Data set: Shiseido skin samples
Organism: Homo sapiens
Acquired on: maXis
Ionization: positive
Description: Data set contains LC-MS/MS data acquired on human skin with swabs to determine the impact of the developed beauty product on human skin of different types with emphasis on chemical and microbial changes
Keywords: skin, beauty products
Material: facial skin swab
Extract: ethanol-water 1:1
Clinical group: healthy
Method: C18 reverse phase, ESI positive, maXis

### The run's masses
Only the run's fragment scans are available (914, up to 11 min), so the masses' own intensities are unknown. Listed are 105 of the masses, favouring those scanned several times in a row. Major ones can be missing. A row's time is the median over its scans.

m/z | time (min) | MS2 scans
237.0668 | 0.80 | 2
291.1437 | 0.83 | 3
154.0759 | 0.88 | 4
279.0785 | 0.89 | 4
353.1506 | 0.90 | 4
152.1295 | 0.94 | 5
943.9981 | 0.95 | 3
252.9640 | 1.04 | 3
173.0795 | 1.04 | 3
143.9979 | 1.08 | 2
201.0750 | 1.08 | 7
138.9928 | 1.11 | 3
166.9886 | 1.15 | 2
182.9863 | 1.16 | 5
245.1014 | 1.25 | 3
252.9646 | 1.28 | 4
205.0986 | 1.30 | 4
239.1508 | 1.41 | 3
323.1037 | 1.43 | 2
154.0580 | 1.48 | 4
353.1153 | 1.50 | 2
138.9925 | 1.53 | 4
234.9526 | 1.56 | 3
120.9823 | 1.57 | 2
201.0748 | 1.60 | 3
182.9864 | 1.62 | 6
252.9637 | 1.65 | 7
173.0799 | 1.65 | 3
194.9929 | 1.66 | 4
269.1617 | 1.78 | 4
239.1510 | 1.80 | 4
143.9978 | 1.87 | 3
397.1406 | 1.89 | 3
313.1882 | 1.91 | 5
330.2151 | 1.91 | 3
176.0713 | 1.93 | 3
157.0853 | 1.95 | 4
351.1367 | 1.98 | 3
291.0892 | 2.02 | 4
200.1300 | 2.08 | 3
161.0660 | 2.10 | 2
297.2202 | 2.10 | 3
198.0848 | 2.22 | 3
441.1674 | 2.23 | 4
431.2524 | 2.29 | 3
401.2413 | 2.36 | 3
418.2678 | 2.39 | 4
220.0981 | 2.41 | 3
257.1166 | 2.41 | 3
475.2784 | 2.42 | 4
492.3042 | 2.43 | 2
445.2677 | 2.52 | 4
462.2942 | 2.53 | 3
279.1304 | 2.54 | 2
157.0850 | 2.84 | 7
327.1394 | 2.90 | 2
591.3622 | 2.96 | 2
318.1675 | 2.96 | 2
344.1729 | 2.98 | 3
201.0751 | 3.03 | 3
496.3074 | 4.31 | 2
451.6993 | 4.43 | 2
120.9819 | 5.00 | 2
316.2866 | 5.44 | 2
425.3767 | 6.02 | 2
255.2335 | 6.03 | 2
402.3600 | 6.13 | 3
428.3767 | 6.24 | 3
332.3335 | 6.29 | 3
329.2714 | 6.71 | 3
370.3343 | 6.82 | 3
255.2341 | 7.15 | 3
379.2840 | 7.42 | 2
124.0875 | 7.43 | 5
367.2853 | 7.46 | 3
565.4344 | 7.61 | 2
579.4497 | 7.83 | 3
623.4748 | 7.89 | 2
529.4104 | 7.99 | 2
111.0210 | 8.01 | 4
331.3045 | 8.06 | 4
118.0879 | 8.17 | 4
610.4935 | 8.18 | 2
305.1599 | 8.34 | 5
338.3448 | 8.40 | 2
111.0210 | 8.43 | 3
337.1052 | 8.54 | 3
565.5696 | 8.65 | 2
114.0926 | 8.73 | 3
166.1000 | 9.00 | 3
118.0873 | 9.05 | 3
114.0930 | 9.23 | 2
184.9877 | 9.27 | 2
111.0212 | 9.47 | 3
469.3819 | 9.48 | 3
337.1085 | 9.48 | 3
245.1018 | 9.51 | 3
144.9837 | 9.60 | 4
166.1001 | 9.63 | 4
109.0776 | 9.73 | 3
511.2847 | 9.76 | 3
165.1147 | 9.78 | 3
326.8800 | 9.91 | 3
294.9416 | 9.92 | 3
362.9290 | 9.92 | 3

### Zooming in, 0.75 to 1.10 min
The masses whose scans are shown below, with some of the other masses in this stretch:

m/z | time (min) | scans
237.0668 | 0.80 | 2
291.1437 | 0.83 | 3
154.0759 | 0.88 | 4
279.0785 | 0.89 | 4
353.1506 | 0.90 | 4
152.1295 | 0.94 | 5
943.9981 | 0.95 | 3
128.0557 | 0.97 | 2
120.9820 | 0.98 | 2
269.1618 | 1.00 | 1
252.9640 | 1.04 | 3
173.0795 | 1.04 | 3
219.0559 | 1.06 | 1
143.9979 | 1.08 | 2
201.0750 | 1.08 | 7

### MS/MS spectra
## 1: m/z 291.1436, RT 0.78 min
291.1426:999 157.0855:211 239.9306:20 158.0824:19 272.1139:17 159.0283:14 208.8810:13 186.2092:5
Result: Best ion formula, uncertain: C11H24NaO7+. This ion alone may not settle the call.

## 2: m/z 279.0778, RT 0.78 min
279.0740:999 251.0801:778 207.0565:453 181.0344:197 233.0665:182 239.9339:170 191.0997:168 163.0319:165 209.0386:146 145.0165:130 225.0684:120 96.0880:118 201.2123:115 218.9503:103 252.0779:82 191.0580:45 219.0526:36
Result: Best ion formula, uncertain: C16H11N2O3+. This scan alone may not settle the call.
Peak formulas, by exact mass:
279.0740 C16H11N2O3+ precursor
251.0801 C15H11N2O2+ loss of CO
225.0684 C13H9N2O2+ loss of C3H2O
207.0565 C13H7N2O+ loss of C3H4O2

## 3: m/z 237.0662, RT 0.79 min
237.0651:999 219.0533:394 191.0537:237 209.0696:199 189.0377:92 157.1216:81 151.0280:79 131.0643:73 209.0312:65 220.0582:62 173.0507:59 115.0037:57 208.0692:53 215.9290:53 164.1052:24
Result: Best ion formula, uncertain: C14H9N2O2+. This scan alone may not settle the call.

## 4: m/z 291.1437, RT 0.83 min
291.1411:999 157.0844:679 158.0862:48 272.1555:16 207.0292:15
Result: Best ion formula, uncertain: C11H24NaO7+. This ion alone may not settle the call.

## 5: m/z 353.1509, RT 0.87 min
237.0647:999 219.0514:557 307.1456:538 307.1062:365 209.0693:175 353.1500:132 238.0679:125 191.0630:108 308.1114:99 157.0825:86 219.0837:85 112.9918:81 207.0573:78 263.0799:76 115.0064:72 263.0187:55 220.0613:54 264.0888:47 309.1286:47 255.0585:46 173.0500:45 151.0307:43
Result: Best ion formula, uncertain: C20H21N2O4+.
Peak formulas, by exact mass:
353.1500 C20H21N2O4+ precursor
307.1456 C19H19N2O2+ loss of CH2O2
307.1062 C18H15N2O3+ loss of C2H6O
263.0799 C16H11N2O2+ loss of C4H10O2
237.0647 C14H9N2O2+
220.0613 C11H10NO4+
209.0693 C13H9N2O+
207.0573 C13H7N2O+

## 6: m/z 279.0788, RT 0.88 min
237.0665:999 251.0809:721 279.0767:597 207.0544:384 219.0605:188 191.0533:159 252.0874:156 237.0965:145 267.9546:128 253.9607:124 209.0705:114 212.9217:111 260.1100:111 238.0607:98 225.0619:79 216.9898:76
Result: Best ion formula, uncertain: C16H11N2O3+. This scan alone may not settle the call.
Peak formulas, by exact mass:
279.0767 C16H11N2O3+ precursor
251.0809 C15H11N2O2+ loss of CO
237.0665 C14H9N2O2+ loss of C2H2O
209.0705 C13H9N2O+ loss of C3H2O2
207.0544 C13H7N2O+ loss of C3H4O2

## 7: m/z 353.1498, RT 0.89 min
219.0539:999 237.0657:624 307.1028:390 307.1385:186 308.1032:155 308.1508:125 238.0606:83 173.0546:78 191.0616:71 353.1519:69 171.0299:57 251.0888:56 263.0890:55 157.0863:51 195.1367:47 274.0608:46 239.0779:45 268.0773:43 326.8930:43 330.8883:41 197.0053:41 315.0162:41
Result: Ion C20H21N2O4+, likely [M+H]+ of C20H20N2O4; structure open. This scan alone may not settle the call.
Peak formulas, by exact mass:
353.1519 C20H21N2O4+ precursor
268.0773 C19H10NO+
237.0657 C14H9N2O2+
191.0616 C13H7N2+
173.0546 C6H9N2O4+
157.0863 C8H13O3+

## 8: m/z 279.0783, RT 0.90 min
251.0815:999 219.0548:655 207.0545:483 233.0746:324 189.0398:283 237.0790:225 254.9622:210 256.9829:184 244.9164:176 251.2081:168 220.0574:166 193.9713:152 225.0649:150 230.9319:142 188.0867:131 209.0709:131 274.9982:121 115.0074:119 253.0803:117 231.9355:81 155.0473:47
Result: Mass differences fit CO to 251.0815, CH2O2 to 233.0746. No confident formula. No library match.

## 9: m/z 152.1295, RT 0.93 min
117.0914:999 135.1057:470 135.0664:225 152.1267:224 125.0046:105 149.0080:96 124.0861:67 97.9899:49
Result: Ion C6H18NO3+, likely [M+NH4]+ of C6H14O3; structure open. This scan alone may not settle the call.
Peak formulas, by exact mass:
152.1267 C6H18NO3+ precursor
117.0914 C6H13O2+ loss of H2O + NH3
Chance of each structure for C6H14O3 [M+NH4]+:
2-(2-Ethoxyethoxy)ethanol, CCOCCOCCO, p=0.25
1,1'-oxydi-2-propanol, CC(O)COCC(C)O, p=0.05
3-(3-hydroxypropoxy)propan-1-ol, OCCCOCCCO, p=0.04
something else, p=0.66

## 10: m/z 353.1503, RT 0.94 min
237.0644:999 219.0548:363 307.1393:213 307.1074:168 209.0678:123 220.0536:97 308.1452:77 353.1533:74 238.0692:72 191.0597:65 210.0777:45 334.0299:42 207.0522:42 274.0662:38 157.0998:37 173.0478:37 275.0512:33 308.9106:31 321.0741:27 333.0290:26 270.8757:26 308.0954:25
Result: Best ion formula, uncertain: C20H21N2O4+.
Peak formulas, by exact mass:
353.1533 C20H21N2O4+ precursor
307.1074 C18H15N2O3+ loss of C2H6O
237.0644 C14H9N2O2+
210.0777 C10H12NO4+
191.0597 C13H7N2+

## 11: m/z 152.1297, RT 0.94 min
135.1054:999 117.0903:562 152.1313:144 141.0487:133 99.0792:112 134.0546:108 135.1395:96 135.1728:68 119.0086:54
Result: Composition C6H18NO3+; not identified further. This scan alone may not settle the call.

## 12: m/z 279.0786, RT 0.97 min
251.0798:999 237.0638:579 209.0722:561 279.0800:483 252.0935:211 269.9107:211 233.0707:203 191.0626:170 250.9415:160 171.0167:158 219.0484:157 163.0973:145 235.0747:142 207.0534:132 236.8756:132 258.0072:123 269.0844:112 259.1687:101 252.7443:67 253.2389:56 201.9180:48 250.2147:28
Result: Best ion formula, uncertain: C16H11N2O3+. This scan alone may not settle the call.
Peak formulas, by exact mass:
251.0798 C15H11N2O2+ loss of CO
237.0638 C14H9N2O2+ loss of C2H2O
233.0707 C15H9N2O+ loss of CH2O2
209.0722 C13H9N2O+ loss of C3H2O2
207.0534 C13H7N2O+ loss of C3H4O2
191.0626 C13H7N2+ loss of C3H4O3

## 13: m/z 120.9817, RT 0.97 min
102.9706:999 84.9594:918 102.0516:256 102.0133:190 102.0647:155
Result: Reads as calcium adduct ion (CaCH5O4+). This scan alone may not settle the call.

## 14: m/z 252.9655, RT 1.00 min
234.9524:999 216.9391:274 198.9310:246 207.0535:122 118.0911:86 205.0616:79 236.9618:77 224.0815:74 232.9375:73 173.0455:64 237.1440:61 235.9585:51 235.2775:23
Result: Reads as inorganic or metal-containing ion.

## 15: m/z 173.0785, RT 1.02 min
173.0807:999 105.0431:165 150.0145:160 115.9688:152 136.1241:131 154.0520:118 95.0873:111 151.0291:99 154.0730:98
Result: Best ion formula, uncertain: C6H14NaO4+. This ion alone may not settle the call.

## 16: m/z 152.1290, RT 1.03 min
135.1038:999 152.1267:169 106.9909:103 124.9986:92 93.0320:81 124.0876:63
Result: Composition C6H18NO3+; not identified further. This scan alone may not settle the call.

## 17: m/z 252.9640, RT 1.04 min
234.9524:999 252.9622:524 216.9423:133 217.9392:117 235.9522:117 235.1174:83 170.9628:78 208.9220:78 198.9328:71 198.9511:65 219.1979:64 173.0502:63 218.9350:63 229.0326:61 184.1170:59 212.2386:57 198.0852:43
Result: Reads as inorganic or metal-containing ion.

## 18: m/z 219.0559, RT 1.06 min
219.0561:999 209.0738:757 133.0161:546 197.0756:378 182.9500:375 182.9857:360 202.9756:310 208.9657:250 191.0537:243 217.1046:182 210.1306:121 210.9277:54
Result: Reads as calcium adduct ion (CaC7H15O5+). This scan alone may not settle the call.

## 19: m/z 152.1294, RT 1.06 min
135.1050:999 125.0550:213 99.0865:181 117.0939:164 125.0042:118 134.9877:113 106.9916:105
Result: Composition C6H18NO3+; not identified further. This scan alone may not settle the call.

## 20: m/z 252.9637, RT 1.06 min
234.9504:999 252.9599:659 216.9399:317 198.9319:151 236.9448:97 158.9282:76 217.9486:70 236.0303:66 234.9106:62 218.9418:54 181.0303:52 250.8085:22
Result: Reads as inorganic or metal-containing ion.

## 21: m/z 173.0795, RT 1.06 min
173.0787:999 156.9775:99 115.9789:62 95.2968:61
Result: Best ion formula, uncertain: C6H14NaO4+. This ion alone may not settle the call.

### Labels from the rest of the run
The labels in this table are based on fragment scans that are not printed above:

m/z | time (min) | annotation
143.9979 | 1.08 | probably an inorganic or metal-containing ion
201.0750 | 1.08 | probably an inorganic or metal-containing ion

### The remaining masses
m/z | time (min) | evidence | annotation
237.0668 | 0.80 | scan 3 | tentatively C14H9N2O2+
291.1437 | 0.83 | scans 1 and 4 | tentatively C11H24NaO7+
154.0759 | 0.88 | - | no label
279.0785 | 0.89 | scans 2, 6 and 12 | tentatively C16H11N2O3+
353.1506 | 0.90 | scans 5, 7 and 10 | probably C20H20N2O4 [M+H]+
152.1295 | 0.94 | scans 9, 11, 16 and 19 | probably C6H14O3 [M+NH4]+
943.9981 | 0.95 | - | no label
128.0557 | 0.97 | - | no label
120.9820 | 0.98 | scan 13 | probably a calcium adduct ion
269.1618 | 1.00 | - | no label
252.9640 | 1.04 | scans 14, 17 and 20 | probably an inorganic or metal-containing ion
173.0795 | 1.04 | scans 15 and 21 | tentatively C6H14NaO4+
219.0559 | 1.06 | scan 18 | probably a calcium adduct ion